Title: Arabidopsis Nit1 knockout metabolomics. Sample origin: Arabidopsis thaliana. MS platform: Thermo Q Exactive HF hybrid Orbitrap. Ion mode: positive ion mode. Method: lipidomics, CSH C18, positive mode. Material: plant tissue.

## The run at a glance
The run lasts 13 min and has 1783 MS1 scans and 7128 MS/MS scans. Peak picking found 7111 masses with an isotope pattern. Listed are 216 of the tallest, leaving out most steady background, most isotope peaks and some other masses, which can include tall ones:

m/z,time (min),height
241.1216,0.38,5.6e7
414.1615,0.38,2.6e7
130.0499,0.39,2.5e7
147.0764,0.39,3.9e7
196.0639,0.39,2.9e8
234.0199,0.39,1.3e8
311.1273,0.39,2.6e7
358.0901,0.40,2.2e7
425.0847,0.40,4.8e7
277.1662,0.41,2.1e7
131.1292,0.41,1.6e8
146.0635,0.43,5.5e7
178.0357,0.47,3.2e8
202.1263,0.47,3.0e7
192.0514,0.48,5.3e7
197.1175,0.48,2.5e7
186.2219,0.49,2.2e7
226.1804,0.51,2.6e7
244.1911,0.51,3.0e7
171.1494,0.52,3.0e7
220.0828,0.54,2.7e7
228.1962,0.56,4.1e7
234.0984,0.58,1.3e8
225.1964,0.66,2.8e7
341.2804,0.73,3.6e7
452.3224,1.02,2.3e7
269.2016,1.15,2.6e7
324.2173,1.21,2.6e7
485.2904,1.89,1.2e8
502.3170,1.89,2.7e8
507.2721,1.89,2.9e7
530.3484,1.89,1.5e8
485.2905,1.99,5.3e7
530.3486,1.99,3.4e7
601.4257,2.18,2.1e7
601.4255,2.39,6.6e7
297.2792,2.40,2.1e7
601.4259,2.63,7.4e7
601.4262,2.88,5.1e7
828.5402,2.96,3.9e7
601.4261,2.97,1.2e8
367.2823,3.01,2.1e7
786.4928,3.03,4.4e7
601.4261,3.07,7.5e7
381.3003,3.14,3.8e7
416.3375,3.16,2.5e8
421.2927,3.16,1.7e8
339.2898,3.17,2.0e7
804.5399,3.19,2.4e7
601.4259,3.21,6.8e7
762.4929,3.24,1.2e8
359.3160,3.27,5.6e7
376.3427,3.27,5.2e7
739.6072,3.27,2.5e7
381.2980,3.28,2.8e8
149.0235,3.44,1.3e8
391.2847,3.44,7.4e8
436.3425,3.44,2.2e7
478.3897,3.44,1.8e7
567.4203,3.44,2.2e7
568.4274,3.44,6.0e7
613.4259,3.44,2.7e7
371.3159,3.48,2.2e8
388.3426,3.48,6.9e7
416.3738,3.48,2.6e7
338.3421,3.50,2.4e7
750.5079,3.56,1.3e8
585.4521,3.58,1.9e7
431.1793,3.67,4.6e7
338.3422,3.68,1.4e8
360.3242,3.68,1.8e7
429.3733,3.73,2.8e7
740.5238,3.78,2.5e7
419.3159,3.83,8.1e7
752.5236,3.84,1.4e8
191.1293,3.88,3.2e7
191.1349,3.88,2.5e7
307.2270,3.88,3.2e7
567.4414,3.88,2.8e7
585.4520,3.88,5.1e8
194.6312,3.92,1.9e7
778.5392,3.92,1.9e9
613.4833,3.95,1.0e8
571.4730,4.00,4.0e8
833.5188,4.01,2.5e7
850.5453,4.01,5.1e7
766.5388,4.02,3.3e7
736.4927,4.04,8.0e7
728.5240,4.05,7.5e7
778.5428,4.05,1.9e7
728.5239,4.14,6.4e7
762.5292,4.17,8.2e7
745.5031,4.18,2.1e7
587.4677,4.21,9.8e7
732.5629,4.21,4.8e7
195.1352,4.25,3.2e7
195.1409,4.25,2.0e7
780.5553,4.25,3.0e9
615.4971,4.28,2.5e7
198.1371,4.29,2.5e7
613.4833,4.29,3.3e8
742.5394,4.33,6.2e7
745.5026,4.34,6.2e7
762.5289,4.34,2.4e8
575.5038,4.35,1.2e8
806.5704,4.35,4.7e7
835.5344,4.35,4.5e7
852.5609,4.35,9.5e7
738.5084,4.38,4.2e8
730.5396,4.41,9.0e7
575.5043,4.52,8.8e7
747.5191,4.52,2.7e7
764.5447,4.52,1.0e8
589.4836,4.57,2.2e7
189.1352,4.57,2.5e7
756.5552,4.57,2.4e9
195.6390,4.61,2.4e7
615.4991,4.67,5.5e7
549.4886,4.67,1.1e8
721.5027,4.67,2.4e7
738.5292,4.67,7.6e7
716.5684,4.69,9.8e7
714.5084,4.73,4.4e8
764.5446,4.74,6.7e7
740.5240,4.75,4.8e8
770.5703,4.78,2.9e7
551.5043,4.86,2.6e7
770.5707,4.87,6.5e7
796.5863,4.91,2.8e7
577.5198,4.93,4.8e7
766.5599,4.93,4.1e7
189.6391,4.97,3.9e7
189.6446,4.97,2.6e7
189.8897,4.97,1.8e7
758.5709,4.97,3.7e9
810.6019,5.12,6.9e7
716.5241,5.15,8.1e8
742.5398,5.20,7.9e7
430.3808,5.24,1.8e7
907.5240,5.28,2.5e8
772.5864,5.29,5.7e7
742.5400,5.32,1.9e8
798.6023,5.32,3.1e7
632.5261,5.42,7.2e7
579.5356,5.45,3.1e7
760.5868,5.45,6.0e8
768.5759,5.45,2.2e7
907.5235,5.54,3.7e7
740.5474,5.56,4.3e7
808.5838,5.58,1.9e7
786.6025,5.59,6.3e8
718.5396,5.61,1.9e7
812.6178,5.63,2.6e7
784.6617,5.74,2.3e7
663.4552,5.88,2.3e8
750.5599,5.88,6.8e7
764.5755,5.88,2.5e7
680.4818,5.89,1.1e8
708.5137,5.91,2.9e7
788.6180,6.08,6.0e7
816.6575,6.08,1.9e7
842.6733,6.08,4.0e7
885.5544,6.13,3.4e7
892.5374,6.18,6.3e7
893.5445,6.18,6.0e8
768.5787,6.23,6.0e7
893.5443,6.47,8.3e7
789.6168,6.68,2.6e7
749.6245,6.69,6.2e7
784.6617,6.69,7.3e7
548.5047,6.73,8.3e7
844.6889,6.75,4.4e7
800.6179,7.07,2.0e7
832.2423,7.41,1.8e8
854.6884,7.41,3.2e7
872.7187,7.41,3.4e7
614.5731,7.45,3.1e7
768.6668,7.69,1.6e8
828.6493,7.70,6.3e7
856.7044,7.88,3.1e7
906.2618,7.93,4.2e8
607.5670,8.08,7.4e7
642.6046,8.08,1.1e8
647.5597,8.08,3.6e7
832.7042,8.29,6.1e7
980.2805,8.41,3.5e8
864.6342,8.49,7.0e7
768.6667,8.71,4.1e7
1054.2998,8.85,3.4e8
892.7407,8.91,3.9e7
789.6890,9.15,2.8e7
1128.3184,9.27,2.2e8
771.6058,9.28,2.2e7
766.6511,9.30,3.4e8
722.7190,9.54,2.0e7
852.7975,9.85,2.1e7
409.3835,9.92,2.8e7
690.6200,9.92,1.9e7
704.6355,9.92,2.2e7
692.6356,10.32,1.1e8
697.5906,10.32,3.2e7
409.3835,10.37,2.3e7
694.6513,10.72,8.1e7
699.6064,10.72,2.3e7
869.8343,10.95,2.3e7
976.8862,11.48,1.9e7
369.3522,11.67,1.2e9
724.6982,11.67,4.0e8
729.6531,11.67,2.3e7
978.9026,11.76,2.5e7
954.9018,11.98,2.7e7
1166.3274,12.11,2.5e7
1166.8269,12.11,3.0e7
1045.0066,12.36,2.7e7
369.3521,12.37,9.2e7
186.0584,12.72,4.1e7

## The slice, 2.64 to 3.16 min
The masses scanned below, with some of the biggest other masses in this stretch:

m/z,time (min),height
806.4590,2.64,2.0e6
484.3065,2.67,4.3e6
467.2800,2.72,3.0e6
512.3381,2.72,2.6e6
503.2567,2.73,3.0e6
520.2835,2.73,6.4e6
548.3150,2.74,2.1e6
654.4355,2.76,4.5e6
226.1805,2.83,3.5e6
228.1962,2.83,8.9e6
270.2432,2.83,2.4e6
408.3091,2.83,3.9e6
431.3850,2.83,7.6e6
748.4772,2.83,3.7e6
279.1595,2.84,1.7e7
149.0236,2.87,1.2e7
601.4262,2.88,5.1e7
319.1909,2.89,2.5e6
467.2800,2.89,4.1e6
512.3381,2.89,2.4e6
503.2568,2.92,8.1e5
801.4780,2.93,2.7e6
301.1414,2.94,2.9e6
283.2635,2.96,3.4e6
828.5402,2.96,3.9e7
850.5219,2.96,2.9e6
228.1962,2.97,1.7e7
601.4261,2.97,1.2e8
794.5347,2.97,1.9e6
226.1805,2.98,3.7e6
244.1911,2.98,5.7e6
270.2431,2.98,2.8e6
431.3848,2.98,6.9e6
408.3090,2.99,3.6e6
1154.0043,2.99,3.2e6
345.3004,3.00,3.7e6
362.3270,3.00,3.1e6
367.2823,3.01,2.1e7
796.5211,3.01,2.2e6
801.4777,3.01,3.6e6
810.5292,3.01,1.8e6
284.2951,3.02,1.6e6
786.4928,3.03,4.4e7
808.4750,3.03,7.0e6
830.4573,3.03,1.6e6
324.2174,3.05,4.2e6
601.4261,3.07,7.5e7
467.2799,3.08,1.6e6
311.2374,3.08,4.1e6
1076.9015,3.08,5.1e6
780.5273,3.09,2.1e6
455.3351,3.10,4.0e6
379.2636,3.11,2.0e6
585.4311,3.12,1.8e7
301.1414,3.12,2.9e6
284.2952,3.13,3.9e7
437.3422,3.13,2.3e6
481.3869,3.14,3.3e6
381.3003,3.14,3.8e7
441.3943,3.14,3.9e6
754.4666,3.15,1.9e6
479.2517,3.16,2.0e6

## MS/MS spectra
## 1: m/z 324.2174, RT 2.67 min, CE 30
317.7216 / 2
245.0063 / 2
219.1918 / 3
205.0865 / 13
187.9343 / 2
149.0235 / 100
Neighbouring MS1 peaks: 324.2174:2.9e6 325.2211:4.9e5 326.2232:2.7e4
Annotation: Composition C18H30NO4+; not identified further. Likely class: Benzene and substituted derivatives.
Peak formulas, by exact mass: m/z 149.0235 C8H5O3+

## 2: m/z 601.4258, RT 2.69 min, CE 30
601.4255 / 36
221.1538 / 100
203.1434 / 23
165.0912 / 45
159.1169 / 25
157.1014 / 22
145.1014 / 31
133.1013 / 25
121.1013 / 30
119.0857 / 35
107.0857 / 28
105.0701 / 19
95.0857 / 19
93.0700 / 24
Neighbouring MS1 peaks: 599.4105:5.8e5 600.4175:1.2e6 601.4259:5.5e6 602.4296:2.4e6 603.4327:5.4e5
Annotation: Composition C40H57O4+; not identified further.
Peak formulas, by exact mass: m/z 601.4255 C40H57O4+ precursor | m/z 221.1538 C14H21O2+ | m/z 203.1434 C14H19O+ | m/z 165.0912 C10H13O2+ | m/z 159.1169 C12H15+ | m/z 157.1014 C12H13+ | m/z 145.1014 C11H13+ | m/z 133.1013 C10H13+ | m/z 121.1013 C9H13+ | m/z 119.0857 C9H11+ | m/z 107.0857 C8H11+ | m/z 105.0701 C8H9+ | m/z 95.0857 C7H11+ | m/z 93.0700 C7H9+

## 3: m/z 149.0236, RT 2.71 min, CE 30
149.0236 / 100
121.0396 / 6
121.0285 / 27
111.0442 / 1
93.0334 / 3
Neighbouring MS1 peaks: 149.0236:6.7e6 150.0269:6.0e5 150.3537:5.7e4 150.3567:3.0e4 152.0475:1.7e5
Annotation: Composition C8H5O3+; not identified further.
Peak formulas, by exact mass: m/z 149.0236 C8H5O3+ precursor | m/z 121.0285 C7H5O2+ | m/z 93.0334 C6H5O+

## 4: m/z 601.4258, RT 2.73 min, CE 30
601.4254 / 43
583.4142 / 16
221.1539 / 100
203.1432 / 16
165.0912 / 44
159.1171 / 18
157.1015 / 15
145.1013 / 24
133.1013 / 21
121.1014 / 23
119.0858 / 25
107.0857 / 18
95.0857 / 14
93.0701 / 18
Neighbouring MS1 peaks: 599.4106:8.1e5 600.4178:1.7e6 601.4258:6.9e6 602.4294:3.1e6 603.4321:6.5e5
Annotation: Composition C40H57O4+; not identified further. Likely class: Prenol lipids.
Peak formulas, by exact mass: m/z 601.4254 C40H57O4+ precursor | m/z 583.4142 C40H55O3+ | m/z 221.1539 C14H21O2+ | m/z 203.1432 C14H19O+ | m/z 165.0912 C10H13O2+ | m/z 159.1171 C12H15+ | m/z 157.1015 C12H13+ | m/z 145.1013 C11H13+ | m/z 133.1013 C10H13+ | m/z 121.1014 C9H13+ | m/z 119.0858 C9H11+ | m/z 107.0857 C8H11+ | m/z 95.0857 C7H11+ | m/z 93.0701 C7H9+

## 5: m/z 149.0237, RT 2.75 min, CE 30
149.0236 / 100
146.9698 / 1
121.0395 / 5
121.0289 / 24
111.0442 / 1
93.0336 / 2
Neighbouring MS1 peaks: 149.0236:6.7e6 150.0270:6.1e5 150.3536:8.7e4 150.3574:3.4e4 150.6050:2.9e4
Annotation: Composition C8H5O3+; not identified further.
Peak formulas, by exact mass: m/z 149.0236 C8H5O3+ precursor | m/z 121.0289 C7H5O2+ | m/z 93.0336 C6H5O+

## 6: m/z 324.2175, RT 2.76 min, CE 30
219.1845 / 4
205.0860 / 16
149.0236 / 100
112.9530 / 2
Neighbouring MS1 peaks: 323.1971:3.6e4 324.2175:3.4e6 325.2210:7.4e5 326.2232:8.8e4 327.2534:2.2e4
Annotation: Composition C18H30NO4+; not identified further.
Peak formulas, by exact mass: m/z 149.0236 C8H5O3+
Candidates for C18H26O4 [M+NH4]+, with the chance of each: Dipentyl phthalate, CCCCCOC(=O)c1ccccc1C(=O)OCCCCC: 10% | not listed: 90%

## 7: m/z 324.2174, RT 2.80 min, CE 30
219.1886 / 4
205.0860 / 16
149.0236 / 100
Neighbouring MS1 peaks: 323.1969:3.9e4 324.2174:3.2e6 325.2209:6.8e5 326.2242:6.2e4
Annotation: [M+NH4]+ of C18H26O4; a weak lead is Dipentyl phthalate, CCCCCOC(=O)c1ccccc1C(=O)OCCCCC or something close to it.
Peak formulas, by exact mass: m/z 149.0236 C8H5O3+
Candidates for C18H26O4 [M+NH4]+, with the chance of each: Dipentyl phthalate, CCCCCOC(=O)c1ccccc1C(=O)OCCCCC: 11% | not listed: 89%

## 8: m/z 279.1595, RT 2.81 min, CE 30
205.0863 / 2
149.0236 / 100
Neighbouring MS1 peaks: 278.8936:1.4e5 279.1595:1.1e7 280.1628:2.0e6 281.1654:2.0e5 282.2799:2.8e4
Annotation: [M+H]+ of C16H22O4; a weak lead is Dibutyl phthalate, CCCCOC(=O)c1ccccc1C(=O)OCCCC or something close to it.
Peak formulas, by exact mass: m/z 149.0236 C8H5O3+
Candidates for C16H22O4 [M+H]+, with the chance of each: Dibutyl phthalate, CCCCOC(=O)c1ccccc1C(=O)OCCCC: 48% | Diisobutyl phthalate, CC(C)COC(=O)c1ccccc1C(=O)OCC(C)C: 7% | Octyl hydrogen phthalate, CCCCCCCCOC(=O)c1ccccc1C(=O)O: 5% | not listed: 40%

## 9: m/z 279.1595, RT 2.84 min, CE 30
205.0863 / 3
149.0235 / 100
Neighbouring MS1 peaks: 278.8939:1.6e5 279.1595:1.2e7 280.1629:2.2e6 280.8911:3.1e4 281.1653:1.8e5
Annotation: [M+H]+ of C16H22O4; a weak lead is Dibutyl phthalate, CCCCOC(=O)c1ccccc1C(=O)OCCCC or something close to it. Likely class: Benzene and substituted derivatives.
Peak formulas, by exact mass: m/z 149.0235 C8H5O3+
Candidates for C16H22O4 [M+H]+, with the chance of each: Dibutyl phthalate, CCCCOC(=O)c1ccccc1C(=O)OCCCC: 48% | Diisobutyl phthalate, CC(C)COC(=O)c1ccccc1C(=O)OCC(C)C: 7% | Octyl hydrogen phthalate, CCCCCCCCOC(=O)c1ccccc1C(=O)O: 5% | Butyl isobutyl phthalate, CCCCOC(=O)c1ccccc1C(=O)OCC(C)C: 4% | not listed: 36%

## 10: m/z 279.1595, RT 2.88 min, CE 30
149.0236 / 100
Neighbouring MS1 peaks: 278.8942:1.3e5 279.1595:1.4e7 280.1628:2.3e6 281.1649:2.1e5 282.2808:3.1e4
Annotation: [M+H]+ of C16H22O4; a weak lead is Dibutyl phthalate, CCCCOC(=O)c1ccccc1C(=O)OCCCC or something close to it. Likely class: Benzene and substituted derivatives.
Peak formulas, by exact mass: m/z 149.0236 C8H5O3+
Candidates for C16H22O4 [M+H]+, with the chance of each: Dibutyl phthalate, CCCCOC(=O)c1ccccc1C(=O)OCCCC: 47% | Diisobutyl phthalate, CC(C)COC(=O)c1ccccc1C(=O)OCC(C)C: 6% | Octyl hydrogen phthalate, CCCCCCCCOC(=O)c1ccccc1C(=O)O: 5% | not listed: 42%

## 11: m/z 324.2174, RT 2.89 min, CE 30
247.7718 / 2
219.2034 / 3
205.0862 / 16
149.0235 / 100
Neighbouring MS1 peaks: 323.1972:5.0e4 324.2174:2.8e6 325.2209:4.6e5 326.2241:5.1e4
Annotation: C18H30NO4+; most likely C18H26O4 as [M+NH4]+. No structure assigned.
Peak formulas, by exact mass: m/z 149.0235 C8H5O3+
Candidates for C18H26O4 [M+NH4]+, with the chance of each: 1-O-butyl 2-O-hexyl benzene-1,2-dicarboxylate, CCCCCCOC(=O)c1ccccc1C(=O)OCCCC: 13% | not listed: 87%

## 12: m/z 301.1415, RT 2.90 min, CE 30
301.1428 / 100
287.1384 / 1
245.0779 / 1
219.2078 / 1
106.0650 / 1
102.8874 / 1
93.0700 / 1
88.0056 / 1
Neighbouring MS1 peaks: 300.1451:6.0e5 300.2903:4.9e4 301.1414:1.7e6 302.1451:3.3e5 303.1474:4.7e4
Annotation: Composition C16H22NaO4+; not identified further. This ion alone may not settle the call.

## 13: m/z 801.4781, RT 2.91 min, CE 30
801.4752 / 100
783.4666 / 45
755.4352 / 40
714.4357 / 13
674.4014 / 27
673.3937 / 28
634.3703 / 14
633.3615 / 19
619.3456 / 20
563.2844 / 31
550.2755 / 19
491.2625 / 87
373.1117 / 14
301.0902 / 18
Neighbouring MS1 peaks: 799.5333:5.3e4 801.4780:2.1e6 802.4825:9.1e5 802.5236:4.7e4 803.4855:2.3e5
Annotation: Precursor loses H2O to 783.4666, C2H6O to 755.4352.

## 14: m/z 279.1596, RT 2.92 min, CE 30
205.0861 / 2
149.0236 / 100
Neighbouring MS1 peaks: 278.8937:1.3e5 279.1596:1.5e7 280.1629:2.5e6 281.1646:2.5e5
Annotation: [M+H]+ of C16H22O4; a weak lead is Dibutyl phthalate, CCCCOC(=O)c1ccccc1C(=O)OCCCC or something close to it.
Peak formulas, by exact mass: m/z 149.0236 C8H5O3+
Candidates for C16H22O4 [M+H]+, with the chance of each: Dibutyl phthalate, CCCCOC(=O)c1ccccc1C(=O)OCCCC: 48% | Diisobutyl phthalate, CC(C)COC(=O)c1ccccc1C(=O)OCC(C)C: 7% | Octyl hydrogen phthalate, CCCCCCCCOC(=O)c1ccccc1C(=O)O: 5% | MEHP, CCCCC(CC)COC(=O)c1ccccc1C(=O)O: 4% | not listed: 36%

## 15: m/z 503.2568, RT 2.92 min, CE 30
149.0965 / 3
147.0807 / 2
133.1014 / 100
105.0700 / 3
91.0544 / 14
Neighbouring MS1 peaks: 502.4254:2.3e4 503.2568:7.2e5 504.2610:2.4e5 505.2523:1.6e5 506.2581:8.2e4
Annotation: Ranked ion formulas (unconfirmed): C28H40O6P+ 0.71. The first would be C28H39O6P as [M+H]+. Assuming C28H40O6P+: peaks explained: 133.1014 C10H13+, 91.0544 C7H7+.

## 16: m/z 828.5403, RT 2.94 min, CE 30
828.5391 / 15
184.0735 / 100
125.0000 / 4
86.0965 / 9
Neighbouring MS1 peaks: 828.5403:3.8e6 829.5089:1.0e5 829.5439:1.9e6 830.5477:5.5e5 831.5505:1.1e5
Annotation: Likely the lipid PC 36:5;O3 (C44H78NO11P, [M+H]+).
Peak formulas, by exact mass: m/z 828.5391 C44H79NO11P+ precursor | m/z 184.0735 C5H15NO4P+ | m/z 125.0000 C2H6O4P+ | m/z 86.0965 C5H12N+

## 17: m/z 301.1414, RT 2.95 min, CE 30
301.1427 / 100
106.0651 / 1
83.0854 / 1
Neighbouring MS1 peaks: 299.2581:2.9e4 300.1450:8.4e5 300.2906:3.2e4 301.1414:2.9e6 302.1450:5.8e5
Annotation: [M+Na]+ of C16H22O4; a weak lead is Dibutyl phthalate, CCCCOC(=O)c1ccccc1C(=O)OCCCC or something close to it. This ion alone may not settle the call.
Peak formulas, by exact mass: m/z 301.1427 C16H22NaO4+ precursor | m/z 83.0854 C6H11+

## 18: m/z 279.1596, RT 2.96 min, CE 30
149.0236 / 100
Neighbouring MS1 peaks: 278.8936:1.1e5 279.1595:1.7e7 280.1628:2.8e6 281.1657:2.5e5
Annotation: [M+H]+ of C16H22O4; a weak lead is Dibutyl phthalate, CCCCOC(=O)c1ccccc1C(=O)OCCCC or something close to it.
Peak formulas, by exact mass: m/z 149.0236 C8H5O3+
Candidates for C16H22O4 [M+H]+, with the chance of each: Dibutyl phthalate, CCCCOC(=O)c1ccccc1C(=O)OCCCC: 47% | Diisobutyl phthalate, CC(C)COC(=O)c1ccccc1C(=O)OCC(C)C: 7% | Octyl hydrogen phthalate, CCCCCCCCOC(=O)c1ccccc1C(=O)O: 5% | MEHP, CCCCC(CC)COC(=O)c1ccccc1C(=O)O: 4% | not listed: 37%

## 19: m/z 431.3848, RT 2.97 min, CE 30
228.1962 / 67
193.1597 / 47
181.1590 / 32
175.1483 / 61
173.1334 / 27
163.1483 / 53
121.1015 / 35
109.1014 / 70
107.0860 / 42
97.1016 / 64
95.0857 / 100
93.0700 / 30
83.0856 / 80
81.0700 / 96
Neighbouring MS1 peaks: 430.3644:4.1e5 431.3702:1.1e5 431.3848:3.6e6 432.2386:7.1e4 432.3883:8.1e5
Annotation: Ranked ion formulas (unconfirmed): C24H51N2O4+ 0.74. Assuming C24H51N2O4+: assigned product ions: 228.1962 C13H26NO2+, 193.1597 C13H21O+, 181.1590 C12H21O+, 175.1483 C13H19+, 173.1334 C13H17+, 163.1483 C12H19+, 121.1015 C9H13+, 109.1014 C8H13+, 107.0860 C8H11+, 97.1016 C7H13+, 95.0857 C7H11+, 93.0700 C7H9+, 83.0856 C6H11+, 81.0700 C6H9+.

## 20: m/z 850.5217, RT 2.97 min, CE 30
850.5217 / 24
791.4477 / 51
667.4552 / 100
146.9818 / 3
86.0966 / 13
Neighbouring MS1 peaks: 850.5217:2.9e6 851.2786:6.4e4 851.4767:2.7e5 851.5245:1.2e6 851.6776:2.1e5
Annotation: Appears at about the same time as scan 16, and together they fit one molecule, C44H78NO11P, as [M+H]+ there and [M+Na]+ here. The ion is then C44H78NNaO11P+.
Peak formulas, by exact mass: m/z 850.5217 C44H78NNaO11P+ precursor | m/z 791.4477 C41H69NaO11P+ | m/z 86.0966 C5H12N+
Candidates for C44H78NO11P [M+Na]+, with the chance of each: CCCCCC=CCC1C(=CC2OC2CCCC(=O)OC(COC(=O)CCCCCCCCCCCCCCC)COP(=O)([O-])OCC[N+](C)(C)C)C(=O)CC1O: 25% | CCCCCC=CCC=CCCCCCCCC(=O)OCC(COP(=O)([O-])OCC[N+](C)(C)C)OC(=O)CC=CCC1C(O)CC(O)C1C=CC(O)CCCCC: 7% | CCCCCC=CCC=CCCCCCCCC(=O)OC(COC(=O)CC=CCC1C(O)CC(O)C1C=CC(O)CCCCC)COP(=O)([O-])OCC[N+](C)(C)C: 6% | not listed: 62%

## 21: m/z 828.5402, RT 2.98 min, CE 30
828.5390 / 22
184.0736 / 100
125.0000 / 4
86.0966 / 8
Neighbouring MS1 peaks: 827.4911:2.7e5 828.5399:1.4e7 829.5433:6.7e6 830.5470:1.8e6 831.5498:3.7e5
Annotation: Likely the lipid PC 36:5;O3 (C44H78NO11P, [M+H]+).
Peak formulas, by exact mass: m/z 828.5390 C44H79NO11P+ precursor | m/z 184.0736 C5H15NO4P+ | m/z 125.0000 C2H6O4P+ | m/z 86.0966 C5H12N+

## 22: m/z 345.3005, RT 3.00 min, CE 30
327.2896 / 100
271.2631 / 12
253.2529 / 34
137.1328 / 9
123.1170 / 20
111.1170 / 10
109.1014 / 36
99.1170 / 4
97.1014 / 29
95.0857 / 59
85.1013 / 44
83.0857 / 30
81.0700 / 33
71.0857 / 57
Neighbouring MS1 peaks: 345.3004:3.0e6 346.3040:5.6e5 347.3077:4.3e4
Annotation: Likely the lipid MG 17:0 (C20H40O4, [M+H]+).
Peak formulas, by exact mass: m/z 327.2896 C20H39O3+ | m/z 271.2631 C17H35O2+ | m/z 253.2529 C17H33O+ | m/z 137.1328 C10H17+ | m/z 123.1170 C9H15+ | m/z 111.1170 C8H15+ | m/z 109.1014 C8H13+ | m/z 97.1014 C7H13+ | m/z 95.0857 C7H11+ | m/z 85.1013 C6H13+ | m/z 83.0857 C6H11+ | m/z 81.0700 C6H9+ | m/z 71.0857 C5H11+

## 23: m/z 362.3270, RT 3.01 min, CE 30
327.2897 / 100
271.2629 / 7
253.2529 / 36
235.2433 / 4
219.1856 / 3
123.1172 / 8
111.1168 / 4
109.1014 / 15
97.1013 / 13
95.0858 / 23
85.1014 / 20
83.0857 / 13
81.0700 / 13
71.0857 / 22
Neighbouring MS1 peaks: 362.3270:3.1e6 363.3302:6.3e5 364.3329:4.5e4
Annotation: Comes out with scan 22, and together they fit one molecule, C20H40O4, as [M+H]+ there and [M+NH4]+ here. Likely the lipid MG 17:0 (C20H40O4, [M+NH4]+).
Peak formulas, by exact mass: m/z 327.2897 C20H39O3+ | m/z 271.2629 C17H35O2+ | m/z 253.2529 C17H33O+ | m/z 235.2433 C17H31+ | m/z 123.1172 C9H15+ | m/z 111.1168 C8H15+ | m/z 109.1014 C8H13+ | m/z 97.1013 C7H13+ | m/z 95.0858 C7H11+ | m/z 85.1014 C6H13+ | m/z 83.0857 C6H11+ | m/z 81.0700 C6H9+ | m/z 71.0857 C5H11+

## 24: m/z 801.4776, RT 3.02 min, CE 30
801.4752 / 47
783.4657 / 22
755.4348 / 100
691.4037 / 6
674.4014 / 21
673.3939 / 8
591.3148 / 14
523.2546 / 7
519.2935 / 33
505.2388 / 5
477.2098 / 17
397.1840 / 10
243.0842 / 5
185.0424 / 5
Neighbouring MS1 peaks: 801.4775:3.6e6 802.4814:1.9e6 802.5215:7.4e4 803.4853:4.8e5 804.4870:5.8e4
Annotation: Precursor loses H2O to 783.4657, C2H6O to 755.4348.

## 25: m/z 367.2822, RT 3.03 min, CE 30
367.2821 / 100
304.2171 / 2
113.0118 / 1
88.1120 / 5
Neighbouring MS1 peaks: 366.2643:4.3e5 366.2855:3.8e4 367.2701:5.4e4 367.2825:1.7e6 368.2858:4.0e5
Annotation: Elutes with scan 22, and together they fit one molecule, C20H40O4, as [M+H]+ there and [M+Na]+ here. So this ion is probably C20H40NaO4+.

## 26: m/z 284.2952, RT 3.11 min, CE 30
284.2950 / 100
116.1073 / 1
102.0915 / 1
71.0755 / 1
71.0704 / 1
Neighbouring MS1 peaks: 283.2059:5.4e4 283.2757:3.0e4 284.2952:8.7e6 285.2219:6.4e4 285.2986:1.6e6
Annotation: C18H38NO+; most likely C18H37NO as [M+H]+. No structure assigned.

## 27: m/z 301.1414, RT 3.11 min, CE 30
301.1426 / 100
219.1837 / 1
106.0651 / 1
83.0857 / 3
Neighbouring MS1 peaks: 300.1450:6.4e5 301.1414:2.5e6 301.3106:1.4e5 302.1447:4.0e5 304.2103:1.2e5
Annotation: [M+Na]+ of C16H22O4; a weak lead is Dibutyl phthalate, CCCCOC(=O)c1ccccc1C(=O)OCCCC or something close to it. This ion alone may not settle the call.
Peak formulas, by exact mass: m/z 301.1426 C16H22NaO4+ precursor | m/z 83.0857 C6H11+

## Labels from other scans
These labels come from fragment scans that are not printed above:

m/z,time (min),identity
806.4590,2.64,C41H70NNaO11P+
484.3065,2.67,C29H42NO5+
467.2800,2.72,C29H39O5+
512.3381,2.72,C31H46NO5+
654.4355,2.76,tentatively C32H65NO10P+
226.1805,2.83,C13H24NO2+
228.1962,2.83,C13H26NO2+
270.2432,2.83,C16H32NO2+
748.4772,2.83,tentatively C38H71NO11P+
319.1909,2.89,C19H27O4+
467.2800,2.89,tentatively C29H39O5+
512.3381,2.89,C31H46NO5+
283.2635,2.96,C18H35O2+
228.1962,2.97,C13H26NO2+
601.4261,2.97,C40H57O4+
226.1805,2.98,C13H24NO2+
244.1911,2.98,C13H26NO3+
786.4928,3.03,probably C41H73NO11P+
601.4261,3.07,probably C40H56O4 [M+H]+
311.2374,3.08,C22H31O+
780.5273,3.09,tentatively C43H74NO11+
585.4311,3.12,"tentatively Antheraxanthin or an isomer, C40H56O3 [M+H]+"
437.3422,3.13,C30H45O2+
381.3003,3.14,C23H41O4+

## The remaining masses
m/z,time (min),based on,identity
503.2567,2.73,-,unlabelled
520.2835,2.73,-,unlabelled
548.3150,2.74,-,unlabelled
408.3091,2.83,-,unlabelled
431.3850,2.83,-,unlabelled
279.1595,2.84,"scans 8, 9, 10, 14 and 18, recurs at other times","tentatively Dibutyl phthalate or an isomer, C16H22O4 [M+H]+, usually a lab contaminant (perhaps background, or a peak's tail)"
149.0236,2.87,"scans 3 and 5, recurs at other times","C8H5O3+ (perhaps background, or a peak's tail)"
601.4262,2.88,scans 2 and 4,C40H57O4+
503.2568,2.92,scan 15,unlabelled
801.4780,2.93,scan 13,unlabelled
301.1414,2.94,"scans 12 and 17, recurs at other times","tentatively Dibutyl phthalate or an isomer, C16H22O4 [M+Na]+, usually a lab contaminant (perhaps background, or a peak's tail)"
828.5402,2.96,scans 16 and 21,"likely PC 36:5;O3, C44H78NO11P [M+H]+"
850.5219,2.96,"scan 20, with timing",probably [M+Na]+ of the molecule that gives 828.5402 (likely PC 36:5;O3)
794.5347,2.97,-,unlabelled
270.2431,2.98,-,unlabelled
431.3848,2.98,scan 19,unlabelled
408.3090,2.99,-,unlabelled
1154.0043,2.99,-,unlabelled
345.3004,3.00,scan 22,"likely MG 17:0, C20H40O4 [M+H]+"
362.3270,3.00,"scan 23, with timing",probably [M+NH4]+ of the molecule that gives 345.3004 (likely MG 17:0)
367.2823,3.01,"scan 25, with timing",probably [M+Na]+ of the molecule that gives 345.3004 (likely MG 17:0)
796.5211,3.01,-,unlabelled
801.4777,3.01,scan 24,unlabelled
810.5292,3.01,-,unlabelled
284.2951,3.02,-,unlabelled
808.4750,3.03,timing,probably [M+Na]+ of the molecule that gives 786.4928 (C41H72NO11P)
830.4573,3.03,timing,probably [M+2Na-H]+ of the molecule that gives 786.4928 (C41H72NO11P)
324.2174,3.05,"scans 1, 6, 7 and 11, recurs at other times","tentatively Dipentyl phthalate or an isomer, C18H26O4 [M+NH4]+, usually a lab contaminant (perhaps background, or a peak's tail)"
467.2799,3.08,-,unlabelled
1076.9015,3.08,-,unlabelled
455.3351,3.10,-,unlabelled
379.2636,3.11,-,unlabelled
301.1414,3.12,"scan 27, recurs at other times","tentatively Dibutyl phthalate or an isomer, C16H22O4 [M+Na]+, usually a lab contaminant (perhaps background, or a peak's tail)"
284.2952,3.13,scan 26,probably C18H37NO [M+H]+
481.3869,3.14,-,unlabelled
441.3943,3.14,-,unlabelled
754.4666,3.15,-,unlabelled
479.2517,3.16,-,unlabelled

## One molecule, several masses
- At 2.96 min, 2 masses probably come from one molecule, likely PC 36:5;O3 (C44H78NO11P): 828.5402 [M+H]+ and 850.5219 [M+Na]+.
- At 3.00 min, 3 masses probably come from one molecule, likely MG 17:0 (C20H40O4): 345.3004 [M+H]+, 367.2823 [M+Na]+ and 362.3270 [M+NH4]+.
- At 3.03 min, 3 masses probably come from one molecule, C41H72NO11P: 786.4928 [M+H]+, 808.4750 [M+Na]+ and 830.4573 [M+2Na-H]+.